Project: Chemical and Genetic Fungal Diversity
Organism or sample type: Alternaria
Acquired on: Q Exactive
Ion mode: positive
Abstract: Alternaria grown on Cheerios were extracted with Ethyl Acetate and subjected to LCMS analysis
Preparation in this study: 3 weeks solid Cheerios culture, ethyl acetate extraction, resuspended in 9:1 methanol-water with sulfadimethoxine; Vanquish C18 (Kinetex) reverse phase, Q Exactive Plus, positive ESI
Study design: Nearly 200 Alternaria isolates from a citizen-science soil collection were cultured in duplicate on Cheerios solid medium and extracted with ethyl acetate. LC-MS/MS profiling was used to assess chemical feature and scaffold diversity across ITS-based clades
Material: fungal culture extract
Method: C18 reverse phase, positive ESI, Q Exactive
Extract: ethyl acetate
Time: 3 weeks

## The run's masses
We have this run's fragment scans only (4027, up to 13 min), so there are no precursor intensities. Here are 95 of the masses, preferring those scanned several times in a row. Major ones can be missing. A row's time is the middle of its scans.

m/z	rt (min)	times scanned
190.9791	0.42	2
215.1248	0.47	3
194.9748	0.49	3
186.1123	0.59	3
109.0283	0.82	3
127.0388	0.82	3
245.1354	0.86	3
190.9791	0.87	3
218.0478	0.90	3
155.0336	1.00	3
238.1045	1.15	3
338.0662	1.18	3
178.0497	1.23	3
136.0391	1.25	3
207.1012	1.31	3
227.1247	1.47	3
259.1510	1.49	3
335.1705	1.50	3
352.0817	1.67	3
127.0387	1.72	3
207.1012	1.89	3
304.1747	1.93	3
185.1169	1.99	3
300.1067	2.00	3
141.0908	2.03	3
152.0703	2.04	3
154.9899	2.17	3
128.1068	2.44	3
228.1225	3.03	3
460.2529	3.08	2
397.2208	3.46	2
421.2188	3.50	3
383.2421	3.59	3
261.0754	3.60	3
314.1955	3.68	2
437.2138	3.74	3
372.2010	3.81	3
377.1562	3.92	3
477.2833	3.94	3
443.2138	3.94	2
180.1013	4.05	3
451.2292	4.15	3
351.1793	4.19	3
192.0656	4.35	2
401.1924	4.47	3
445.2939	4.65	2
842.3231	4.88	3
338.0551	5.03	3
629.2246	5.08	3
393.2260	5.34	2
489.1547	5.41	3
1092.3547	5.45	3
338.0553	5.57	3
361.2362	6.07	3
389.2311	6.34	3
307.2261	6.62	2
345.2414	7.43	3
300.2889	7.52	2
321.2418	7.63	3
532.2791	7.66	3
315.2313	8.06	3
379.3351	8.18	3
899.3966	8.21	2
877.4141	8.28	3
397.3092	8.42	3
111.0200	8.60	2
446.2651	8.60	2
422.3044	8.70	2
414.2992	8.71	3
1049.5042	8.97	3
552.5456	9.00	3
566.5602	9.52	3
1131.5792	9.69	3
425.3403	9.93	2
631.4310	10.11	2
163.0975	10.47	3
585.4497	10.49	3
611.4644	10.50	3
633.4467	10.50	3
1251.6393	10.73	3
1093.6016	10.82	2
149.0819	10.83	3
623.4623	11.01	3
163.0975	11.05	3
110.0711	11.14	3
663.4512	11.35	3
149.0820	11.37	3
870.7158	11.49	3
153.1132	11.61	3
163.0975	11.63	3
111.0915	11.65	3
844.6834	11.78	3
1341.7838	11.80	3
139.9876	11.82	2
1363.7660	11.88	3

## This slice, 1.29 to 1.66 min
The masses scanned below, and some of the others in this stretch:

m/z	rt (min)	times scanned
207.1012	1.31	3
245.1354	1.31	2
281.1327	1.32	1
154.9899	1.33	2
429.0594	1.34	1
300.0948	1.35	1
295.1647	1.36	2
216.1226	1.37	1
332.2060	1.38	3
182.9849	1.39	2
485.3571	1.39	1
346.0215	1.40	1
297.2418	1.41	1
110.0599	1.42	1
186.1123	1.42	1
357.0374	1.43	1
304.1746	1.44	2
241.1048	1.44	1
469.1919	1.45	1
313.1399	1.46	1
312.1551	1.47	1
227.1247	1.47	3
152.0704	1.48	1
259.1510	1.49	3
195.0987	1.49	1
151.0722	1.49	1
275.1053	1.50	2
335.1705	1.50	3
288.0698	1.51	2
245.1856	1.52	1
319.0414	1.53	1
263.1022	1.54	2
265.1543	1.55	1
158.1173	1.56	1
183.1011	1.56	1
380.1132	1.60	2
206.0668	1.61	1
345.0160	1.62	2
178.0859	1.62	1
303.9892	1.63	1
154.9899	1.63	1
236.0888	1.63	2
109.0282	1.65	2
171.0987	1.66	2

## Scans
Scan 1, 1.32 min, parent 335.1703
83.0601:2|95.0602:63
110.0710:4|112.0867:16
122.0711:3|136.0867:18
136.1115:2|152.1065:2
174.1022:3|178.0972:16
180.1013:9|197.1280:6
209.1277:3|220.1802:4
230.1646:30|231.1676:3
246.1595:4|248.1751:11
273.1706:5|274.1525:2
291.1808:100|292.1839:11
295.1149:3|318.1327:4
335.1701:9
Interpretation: Precursor loses CO2 to 291.1808. Candidate ion formulas, none certain: C16H23N4O4+ 0.54. If right, neutral C16H22N4O4, [M+H]+. Under C16H23N4O4+: assigned ions: 291.1808 C15H23N4O2+, 273.1706 C15H21N4O+, 248.1751 C14H22N3O+, 246.1595 C14H20N3O+, 230.1646 C14H20N3+, 220.1802 C13H22N3+, 197.1280 C10H17N2O2+, 180.1013 C10H14NO2+, 178.0972 C9H12N3O+, 136.0867 C7H10N3+, 112.0867 C5H10N3+, 95.0602 C5H7N2+. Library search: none.

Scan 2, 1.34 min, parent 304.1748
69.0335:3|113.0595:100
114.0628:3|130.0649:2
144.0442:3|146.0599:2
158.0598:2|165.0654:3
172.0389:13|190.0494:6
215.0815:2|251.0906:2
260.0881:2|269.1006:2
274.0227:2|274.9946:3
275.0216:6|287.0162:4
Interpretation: Likely C=C(C)C(=O)OCCOCCOCCOC(=O)C(=C)C (C14H22O6, [M+NH4]+). (p = 0.71). Likely class: Carboxylic acids and derivatives.
Structure candidates for C14H22O6 [M+NH4]+, most likely first: C=C(C)C(=O)OCCOCCOCCOC(=O)C(=C)C, p=71%; not listed, p=29%
Peak formulas, by exact mass: 113.0595 = C6H9O2+ loss of C8H17NO4

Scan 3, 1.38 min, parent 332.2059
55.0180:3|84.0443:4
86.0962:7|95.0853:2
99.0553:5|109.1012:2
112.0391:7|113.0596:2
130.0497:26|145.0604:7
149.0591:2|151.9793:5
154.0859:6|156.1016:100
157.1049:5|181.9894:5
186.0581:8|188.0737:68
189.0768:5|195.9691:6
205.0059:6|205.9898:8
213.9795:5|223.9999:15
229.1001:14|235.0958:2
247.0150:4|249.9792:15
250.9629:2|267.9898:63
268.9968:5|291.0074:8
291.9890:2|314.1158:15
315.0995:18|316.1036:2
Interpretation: Best ion formula, uncertain: C16H30NO6+. A better scan would help confirm this. Much of the strong signal is not assigned to this ion.

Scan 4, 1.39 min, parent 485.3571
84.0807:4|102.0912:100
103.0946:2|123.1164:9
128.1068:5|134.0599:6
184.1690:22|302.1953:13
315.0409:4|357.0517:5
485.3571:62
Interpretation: Likely CC1(C)CC(OC(=O)CCC(=O)OC2CC(C)(C)N(CCO)C(C)(C)C2)CC(C)(C)N1CCO (C26H48N2O6, [M+H]+). (p = 0.71). Likely class: Piperidines.
Structure candidates for C26H48N2O6 [M+H]+, most likely first: CC1(C)CC(OC(=O)CCC(=O)OC2CC(C)(C)N(CCO)C(C)(C)C2)CC(C)(C)N1CCO, p=71%; CCON1C(C)(C)CC(OC(=O)CCC(=O)OC2CC(C)(C)N(OCC)C(C)(C)C2)CC1(C)C, p=4%; not listed, p=25%
Peak formulas, by exact mass: 485.3571 = C26H49N2O6+ precursor; 302.1953 = C15H28NO5+ loss of C11H21NO; 184.1690 = C11H22NO+; 134.0599 = C8H8NO+; 128.1068 = C7H14NO+; 123.1164 = C9H15+; 102.0912 = C5H12NO+

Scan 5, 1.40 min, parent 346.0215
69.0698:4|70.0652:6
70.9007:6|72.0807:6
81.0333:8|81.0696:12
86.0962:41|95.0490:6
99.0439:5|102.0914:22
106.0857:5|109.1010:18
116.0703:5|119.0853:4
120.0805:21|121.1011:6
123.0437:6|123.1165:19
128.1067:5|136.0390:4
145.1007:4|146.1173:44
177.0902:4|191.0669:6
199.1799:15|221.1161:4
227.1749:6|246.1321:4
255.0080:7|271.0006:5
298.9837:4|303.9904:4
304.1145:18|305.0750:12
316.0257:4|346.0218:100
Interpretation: Low-mass fragments fit 145.1007 C11H13+, 128.1067 C7H14NO+, 123.1165 C9H15+, 123.0437 C7H7O2+, 120.0805 C8H10N+, 119.0853 C9H11+, 116.0703 C5H10NO2+, 109.1010 C8H13+, 106.0857 C4H12NO2+, 102.0914 C5H12NO+, 99.0439 C5H7O2+, 95.0490 C6H7O+, 86.0962 C5H12N+, 81.0696 C6H9+, 81.0333 C5H5O+, 72.0807 C4H10N+, 70.0652 C4H8N+, 69.0698 C5H9+. No confident formula. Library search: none.

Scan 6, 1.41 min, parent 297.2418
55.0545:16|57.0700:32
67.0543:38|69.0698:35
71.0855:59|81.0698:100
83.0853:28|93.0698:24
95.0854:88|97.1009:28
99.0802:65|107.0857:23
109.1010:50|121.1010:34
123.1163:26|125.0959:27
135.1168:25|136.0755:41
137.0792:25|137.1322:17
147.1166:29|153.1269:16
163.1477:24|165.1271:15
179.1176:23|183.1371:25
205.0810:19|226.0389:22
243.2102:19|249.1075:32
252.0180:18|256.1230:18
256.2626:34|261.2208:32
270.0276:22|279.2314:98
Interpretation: The ion is C18H33O3+. (p = 1.00).
Peak formulas, by exact mass: 279.2314 = C18H31O2+ loss of H2O; 261.2208 = C18H29O+ loss of 2 H2O; 243.2102 = C18H27+ loss of 3 H2O; 183.1371 = C11H19O2+ loss of C7H14O; 165.1271 = C11H17O+ loss of C7H16O2; 163.1477 = C12H19+ loss of C6H14O3; 153.1269 = C10H17O+ loss of C8H16O2; 147.1166 = C11H15+; 137.1322 = C10H17+ loss of C8H16O3; 135.1168 = C10H15+ loss of C8H18O3; 125.0959 = C8H13O+ loss of C10H20O2; 123.1163 = C9H15+ loss of C9H18O3; 109.1010 = C8H13+ loss of C10H20O3; 107.0857 = C8H11+ loss of C10H22O3; 99.0802 = C6H11O+ loss of C12H22O2; 97.1009 = C7H13+; 95.0854 = C7H11+; 93.0698 = C7H9+; 83.0853 = C6H11+; 81.0698 = C6H9+; 71.0855 = C5H11+; 69.0698 = C5H9+; 67.0543 = C5H7+; 57.0700 = C4H9+; 55.0545 = C4H7+

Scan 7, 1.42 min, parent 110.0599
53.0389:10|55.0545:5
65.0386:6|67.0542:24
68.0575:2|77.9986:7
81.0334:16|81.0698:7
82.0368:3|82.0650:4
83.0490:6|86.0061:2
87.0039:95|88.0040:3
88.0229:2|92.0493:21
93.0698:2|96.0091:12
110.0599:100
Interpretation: Ion C6H8NO+, likely [M+H]+ of C6H7NO; structure open.

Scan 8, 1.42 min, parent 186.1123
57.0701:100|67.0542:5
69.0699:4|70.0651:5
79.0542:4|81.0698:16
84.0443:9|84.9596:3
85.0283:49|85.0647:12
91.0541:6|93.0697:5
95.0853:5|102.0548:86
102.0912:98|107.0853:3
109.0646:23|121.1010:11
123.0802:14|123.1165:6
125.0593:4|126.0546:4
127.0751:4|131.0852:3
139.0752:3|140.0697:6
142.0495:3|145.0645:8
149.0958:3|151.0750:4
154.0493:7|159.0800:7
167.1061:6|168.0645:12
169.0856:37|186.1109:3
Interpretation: Ion C9H16NO3+, likely [M+H]+ of C9H15NO3; structure open. (p = 0.81).
Structure candidates for C9H15NO3 [M+H]+, most likely first: CC(=O)CC(=O)NC(=O)CC(C)C (in silico), p=7%; 2-methyl-N-(3-oxobutanoyl)butanamide, CCC(C)C(=O)NC(=O)CC(C)=O, p=6%; N-(3-oxobutanoyl)pentanamide, CCCCC(=O)NC(=O)CC(C)=O, p=4%; not listed, p=83%
Peak formulas, by exact mass: 186.1109 = C9H16NO3+ precursor; 169.0856 = C9H13O3+ loss of NH3; 140.0697 = C7H10NO2+ loss of C2H6O; 127.0751 = C7H11O2+ loss of C2H5NO; 126.0546 = C6H8NO2+ loss of C3H8O; 125.0593 = C7H9O2+ loss of C2H7NO; 123.0802 = C8H11O+ loss of CH5NO2; 109.0646 = C7H9O+ loss of C2H7NO2; 102.0912 = C5H12NO+ loss of C4H4O2; 102.0548 = C4H8NO2+ loss of C5H8O; 95.0853 = C7H11+ loss of C2H5NO3; 93.0697 = C7H9+ loss of C2H7NO3; 91.0541 = C7H7+; 85.0647 = C5H9O+ loss of C4H7NO2; 85.0283 = C4H5O2+ loss of C5H11NO; 84.0443 = C4H6NO+ loss of C5H10O2; 81.0698 = C6H9+ loss of C3H7NO3; 79.0542 = C6H7+ loss of C3H9NO3; 70.0651 = C4H8N+ loss of C5H8O3; 67.0542 = C5H7+ loss of C4H9NO3; 57.0701 = C4H9+ loss of C5H7NO3

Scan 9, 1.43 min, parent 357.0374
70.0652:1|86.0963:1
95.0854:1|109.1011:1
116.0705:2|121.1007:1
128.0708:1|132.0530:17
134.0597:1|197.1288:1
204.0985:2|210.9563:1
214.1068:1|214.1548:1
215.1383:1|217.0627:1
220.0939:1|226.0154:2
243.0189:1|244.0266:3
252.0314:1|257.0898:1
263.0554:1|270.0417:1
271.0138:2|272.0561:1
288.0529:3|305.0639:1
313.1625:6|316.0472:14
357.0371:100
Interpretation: Ion C13H16Cl2N2NaO4+, likely [M+Na]+ of C13H16Cl2N2O4; structure open. Another ion of the same compound would help confirm this. (p = 0.84).
Peak formulas, by exact mass: 357.0371 = C13H16Cl2N2NaO4+ precursor; 270.0417 = C11H15Cl2NNaO+ loss of C2HNO3; 263.0554 = C11H13ClN2NaO2+ loss of C2H3ClO2; 257.0898 = C12H14N2NaO3+ loss of CH2Cl2O; 252.0314 = C11H13Cl2NNa+ loss of C2H3NO4; 244.0266 = C9H13Cl2NNaO+ loss of C4H3NO3; 226.0154 = C9H11Cl2NNa+ loss of C4H5NO4; 220.0939 = C10H15NNaO3+ loss of C3HCl2NO; 210.9563 = C6H5Cl2O4+ loss of C7H11N2Na; 204.0985 = C10H15NNaO2+ loss of C3HCl2NO2; 116.0705 = C5H10NO2+; 95.0854 = C7H11+; 86.0963 = C5H12N+

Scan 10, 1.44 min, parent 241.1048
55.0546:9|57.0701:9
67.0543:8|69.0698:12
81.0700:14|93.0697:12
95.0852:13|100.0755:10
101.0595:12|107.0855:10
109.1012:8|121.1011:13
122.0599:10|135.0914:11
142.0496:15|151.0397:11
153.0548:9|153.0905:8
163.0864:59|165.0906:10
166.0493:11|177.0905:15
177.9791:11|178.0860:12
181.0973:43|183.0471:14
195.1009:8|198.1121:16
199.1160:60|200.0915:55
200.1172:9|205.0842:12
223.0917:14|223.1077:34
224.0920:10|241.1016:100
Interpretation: Precursor loses 2 H2O to 205.0842. Low-mass fragments fit 135.0914 C8H11N2+, 122.0599 C7H8NO+, 109.1012 C8H13+, 101.0595 C5H9O2+, 100.0755 C5H10NO+, 95.0852 C7H11+, 81.0700 C6H9+, 69.0698 C5H9+, 67.0543 C5H7+, 57.0701 C4H9+, 55.0546 C4H7+. No confident formula. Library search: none.

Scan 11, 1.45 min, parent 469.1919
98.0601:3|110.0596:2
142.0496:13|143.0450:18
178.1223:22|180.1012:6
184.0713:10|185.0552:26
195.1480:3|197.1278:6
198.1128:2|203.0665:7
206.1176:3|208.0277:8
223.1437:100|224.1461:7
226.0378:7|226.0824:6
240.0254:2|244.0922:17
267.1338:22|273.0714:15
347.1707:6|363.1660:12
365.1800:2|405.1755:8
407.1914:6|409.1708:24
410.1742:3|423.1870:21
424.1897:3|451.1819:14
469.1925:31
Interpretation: Ion C20H29N4O9+, likely [M+H]+ of C20H28N4O9; structure open. (p = 0.81).
Peak formulas, by exact mass: 469.1925 = C20H29N4O9+ precursor; 451.1819 = C20H27N4O8+ loss of H2O; 423.1870 = C19H27N4O7+ loss of CH2O2; 409.1708 = C18H25N4O7+ loss of C2H4O2; 407.1914 = C19H27N4O6+ loss of CH2O3; 405.1755 = C19H25N4O6+ loss of CH2O2 + H2O; 363.1660 = C17H23N4O5+ loss of C3H6O4; 347.1707 = C17H23N4O4+ loss of C3H6O5; 273.0714 = C10H13N2O7+ loss of C10H16N2O2; 267.1338 = C13H19N2O4+; 244.0922 = C9H14N3O5+; 226.0824 = C9H12N3O4+; 223.1437 = C12H19N2O2+; 203.0665 = C7H11N2O5+; 197.1278 = C10H17N2O2+; 185.0552 = C7H9N2O4+; 184.0713 = C7H10N3O3+; 180.1012 = C10H14NO2+; 178.1223 = C11H16NO+; 143.0450 = C5H7N2O3+; 142.0496 = C6H8NO3+

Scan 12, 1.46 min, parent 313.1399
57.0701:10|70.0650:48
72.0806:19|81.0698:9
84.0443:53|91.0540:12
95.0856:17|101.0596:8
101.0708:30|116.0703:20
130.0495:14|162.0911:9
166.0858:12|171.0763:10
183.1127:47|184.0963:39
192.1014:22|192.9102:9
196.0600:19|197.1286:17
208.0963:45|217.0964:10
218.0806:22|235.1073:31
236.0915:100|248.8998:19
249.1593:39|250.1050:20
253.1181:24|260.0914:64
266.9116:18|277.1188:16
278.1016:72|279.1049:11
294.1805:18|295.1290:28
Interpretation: Precursor loses H2O to 295.1290, 2 H2O to 277.1188, C2H4O2 to 253.1181. Low-mass fragments fit 171.0763 C7H11N2O3+, 130.0495 C5H8NO3+, 116.0703 C5H10NO2+, 101.0708 C4H9N2O+, 101.0596 C5H9O2+, 95.0856 C7H11+, 91.0540 C7H7+, 84.0443 C4H6NO+, 81.0698 C6H9+, 72.0806 C4H10N+, 70.0650 C4H8N+, 57.0701 C4H9+. No confident formula. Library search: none.

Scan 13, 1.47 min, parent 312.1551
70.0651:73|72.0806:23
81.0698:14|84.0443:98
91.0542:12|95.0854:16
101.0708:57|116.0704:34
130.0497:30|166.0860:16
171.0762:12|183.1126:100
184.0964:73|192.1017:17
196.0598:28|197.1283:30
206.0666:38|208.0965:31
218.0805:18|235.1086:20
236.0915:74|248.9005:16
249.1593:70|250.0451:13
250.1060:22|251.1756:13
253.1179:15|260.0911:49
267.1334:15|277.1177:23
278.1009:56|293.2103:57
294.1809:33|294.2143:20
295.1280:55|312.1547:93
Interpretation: The ion is C14H22N3O5+. (p = 0.95). Likely class: Carboxylic acids and derivatives.
Peak formulas, by exact mass: 312.1547 = C14H22N3O5+ precursor; 295.1280 = C14H19N2O5+ loss of NH3; 277.1177 = C14H17N2O4+ loss of H2O + NH3; 267.1334 = C13H19N2O4+ loss of CH3NO; 253.1179 = C12H17N2O4+ loss of C2H5NO; 250.1060 = C13H16NO4+ loss of CH6N2O; 236.0915 = C12H14NO4+ loss of C2H8N2O; 218.0805 = C12H12NO3+; 208.0965 = C11H14NO3+ loss of C3H8N2O2; 197.1283 = C10H17N2O2+ loss of C4H5NO3; 196.0598 = C9H10NO4+ loss of C5H12N2O; 192.1017 = C11H14NO2+ loss of C3H8N2O3; 184.0964 = C9H14NO3+ loss of C5H8N2O2; 183.1126 = C9H15N2O2+ loss of C5H7NO3; 171.0762 = C7H11N2O3+ loss of C7H11NO2; 166.0860 = C9H12NO2+ loss of C5H10N2O3; 130.0497 = C5H8NO3+ loss of C9H14N2O2; 116.0704 = C5H10NO2+ loss of C9H12N2O3; 101.0708 = C4H9N2O+; 95.0854 = C7H11+; 91.0542 = C7H7+; 84.0443 = C4H6NO+; 81.0698 = C6H9+; 72.0806 = C4H10N+; 70.0651 = C4H8N+

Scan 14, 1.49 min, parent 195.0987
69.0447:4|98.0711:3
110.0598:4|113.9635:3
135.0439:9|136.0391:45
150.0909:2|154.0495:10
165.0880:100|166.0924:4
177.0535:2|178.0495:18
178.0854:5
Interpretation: Best ion formula, uncertain: C9H16NaO3+. A better scan would help confirm this. (p = 0.76).
Peak formulas, by exact mass: 165.0880 = C8H14NaO2+ loss of CH2O

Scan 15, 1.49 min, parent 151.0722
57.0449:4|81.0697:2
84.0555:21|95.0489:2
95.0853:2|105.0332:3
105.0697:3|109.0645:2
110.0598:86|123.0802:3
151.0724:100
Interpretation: Low-mass fragments fit 110.0598 C6H8NO+, 84.0555 C3H6N3+. No confident formula. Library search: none.

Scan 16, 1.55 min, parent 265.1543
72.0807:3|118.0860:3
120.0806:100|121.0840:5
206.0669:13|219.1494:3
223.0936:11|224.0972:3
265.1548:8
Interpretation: Level 2: Phenylalanylvaline | C14H20N2O3 | [M+H]+ | CC(C)C(NC(=O)C(N)Cc1ccccc1)C(=O)O. Compound class: Organic acids and derivatives / Carboxylic acids and derivatives.
Peak formulas, by exact mass: 265.1548 = C14H21N2O3+ precursor; 219.1494 = C13H19N2O+ loss of CH2O2; 120.0806 = C8H10N+ phenylalanine immonium; 118.0860 = C5H12NO2+ loss of C9H9NO; 72.0807 = C4H10N+ valine immonium

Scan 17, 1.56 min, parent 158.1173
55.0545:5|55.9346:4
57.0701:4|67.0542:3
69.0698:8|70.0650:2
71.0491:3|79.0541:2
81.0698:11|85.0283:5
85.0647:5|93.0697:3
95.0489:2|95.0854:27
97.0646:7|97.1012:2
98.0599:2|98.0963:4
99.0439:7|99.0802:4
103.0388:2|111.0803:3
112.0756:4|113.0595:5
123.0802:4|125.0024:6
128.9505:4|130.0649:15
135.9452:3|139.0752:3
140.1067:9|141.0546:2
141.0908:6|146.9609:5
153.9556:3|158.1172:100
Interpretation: The ion is C8H16NO2+. (p = 0.99).
Peak formulas, by exact mass: 158.1172 = C8H16NO2+ precursor; 141.0908 = C8H13O2+ loss of NH3; 123.0802 = C8H11O+ loss of H2O + NH3; 113.0595 = C6H9O2+ loss of C2H7N; 111.0803 = C7H11O+ loss of CH5NO; 99.0802 = C6H11O+ loss of C2H5NO; 99.0439 = C5H7O2+ loss of C3H9N; 97.1012 = C7H13+ loss of CH3NO2; 97.0646 = C6H9O+ loss of C2H7NO; 95.0854 = C7H11+ loss of CH5NO2; 95.0489 = C6H7O+; 93.0697 = C7H9+; 85.0647 = C5H9O+ loss of C3H7NO; 85.0283 = C4H5O2+ loss of C4H11N; 81.0698 = C6H9+ loss of C2H7NO2; 79.0541 = C6H7+; 71.0491 = C4H7O+ loss of C4H9NO; 69.0698 = C5H9+ loss of C3H7NO2; 67.0542 = C5H7+ loss of C3H9NO2; 57.0701 = C4H9+ loss of C4H7NO2; 55.0545 = C4H7+ loss of C4H9NO2

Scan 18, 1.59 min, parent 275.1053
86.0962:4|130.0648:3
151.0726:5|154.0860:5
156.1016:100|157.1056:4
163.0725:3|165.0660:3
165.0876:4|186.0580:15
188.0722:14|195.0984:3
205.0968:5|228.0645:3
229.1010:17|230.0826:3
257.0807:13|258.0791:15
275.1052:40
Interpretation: Ion C11H19N2O4S+, likely [M+H]+ of C11H18N2O4S; structure open. (p = 0.86). Likely class: Carboxylic acids and derivatives.
Peak formulas, by exact mass: 275.1052 = C11H19N2O4S+ precursor; 258.0791 = C11H16NO4S+ loss of NH3; 229.1010 = C10H17N2O2S+ loss of CH2O2; 205.0968 = C11H13N2O2+; 186.0580 = C8H12NO2S+ loss of C3H7NO2; 156.1016 = C8H14NO2+ loss of C3H5NO2S; 154.0860 = C8H12NO2+ loss of C3H7NO2S; 86.0962 = C5H12N+ loss of C6H7NO4S

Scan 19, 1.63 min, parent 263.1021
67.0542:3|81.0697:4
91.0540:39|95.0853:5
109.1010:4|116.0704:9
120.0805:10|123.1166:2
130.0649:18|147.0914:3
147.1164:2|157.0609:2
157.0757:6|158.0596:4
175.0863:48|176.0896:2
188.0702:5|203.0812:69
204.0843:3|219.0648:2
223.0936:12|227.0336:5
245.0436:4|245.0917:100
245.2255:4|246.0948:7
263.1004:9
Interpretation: Ion C13H15N2O4+, likely [M+H]+ of C13H14N2O4; structure open. (p = 0.98). Likely class: Carboxylic acids and derivatives.
Structure candidates for C13H14N2O4 [M+H]+, most likely first: O=C(O)CC1NC(=O)C(Cc2ccccc2)NC1=O, p=46%; not listed, p=54%
Peak formulas, by exact mass: 263.1004 = C13H15N2O4+ precursor; 245.0917 = C13H13N2O3+ loss of H2O; 203.0812 = C11H11N2O2+ loss of C2H4O2; 188.0702 = C11H10NO2+ loss of C2H5NO2; 175.0863 = C10H11N2O+ loss of C3H4O3; 158.0596 = C10H8NO+ loss of C3H7NO3; 157.0757 = C10H9N2+ loss of C3H6O4; 130.0649 = C9H8N+ loss of C4H7NO4; 120.0805 = C8H10N+ loss of C5H5NO4; 116.0704 = C5H10NO2+ loss of C8H5NO2; 95.0853 = C7H11+ loss of C6H4N2O4; 91.0540 = C7H7+ loss of C6H8N2O4

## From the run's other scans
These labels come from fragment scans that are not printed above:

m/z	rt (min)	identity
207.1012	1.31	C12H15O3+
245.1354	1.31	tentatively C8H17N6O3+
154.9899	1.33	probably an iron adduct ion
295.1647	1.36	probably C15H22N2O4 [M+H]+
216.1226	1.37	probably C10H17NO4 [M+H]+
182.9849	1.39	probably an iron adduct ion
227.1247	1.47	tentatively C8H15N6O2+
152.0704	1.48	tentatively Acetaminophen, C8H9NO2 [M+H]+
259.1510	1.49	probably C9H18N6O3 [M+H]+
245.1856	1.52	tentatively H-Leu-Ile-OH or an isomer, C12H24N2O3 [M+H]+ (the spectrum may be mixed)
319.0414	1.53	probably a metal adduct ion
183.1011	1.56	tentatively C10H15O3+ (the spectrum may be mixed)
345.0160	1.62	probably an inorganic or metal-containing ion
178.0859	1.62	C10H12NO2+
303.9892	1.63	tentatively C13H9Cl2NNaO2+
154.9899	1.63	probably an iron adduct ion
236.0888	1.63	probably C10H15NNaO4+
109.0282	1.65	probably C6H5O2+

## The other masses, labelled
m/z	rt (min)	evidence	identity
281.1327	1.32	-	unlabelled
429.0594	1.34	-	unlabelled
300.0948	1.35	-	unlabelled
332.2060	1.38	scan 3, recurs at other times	tentatively C16H30NO6+ (the spectrum may be mixed) (perhaps background, or a peak's tail)
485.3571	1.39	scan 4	likely CC1(C)CC(OC(=O)CCC(=O)OC2CC(C)(C)N(CCO)C(C)(C)C2)CC(C)(C)N1CCO, C26H48N2O6 [M+H]+, usually a lab contaminant
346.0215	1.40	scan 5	unlabelled
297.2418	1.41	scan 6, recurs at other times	C18H33O3+ (perhaps background, or a peak's tail)
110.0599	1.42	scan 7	probably C6H7NO [M+H]+
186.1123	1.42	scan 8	probably C9H15NO3 [M+H]+
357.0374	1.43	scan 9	probably C13H16Cl2N2O4 [M+Na]+
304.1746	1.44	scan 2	likely C=C(C)C(=O)OCCOCCOCCOC(=O)C(=C)C, C14H22O6 [M+NH4]+, usually a lab contaminant
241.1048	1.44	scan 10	unlabelled
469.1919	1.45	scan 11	probably C20H28N4O9 [M+H]+
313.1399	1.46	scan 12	unlabelled
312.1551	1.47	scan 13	C14H22N3O5+
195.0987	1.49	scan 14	tentatively C9H16NaO3+
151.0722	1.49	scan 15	unlabelled
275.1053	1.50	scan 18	probably C11H18N2O4S [M+H]+
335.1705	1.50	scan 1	unlabelled
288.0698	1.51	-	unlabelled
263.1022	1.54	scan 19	probably C13H14N2O4 [M+H]+
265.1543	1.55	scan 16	putatively Phenylalanylvaline, C14H20N2O3 [M+H]+
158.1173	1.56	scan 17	C8H16NO2+
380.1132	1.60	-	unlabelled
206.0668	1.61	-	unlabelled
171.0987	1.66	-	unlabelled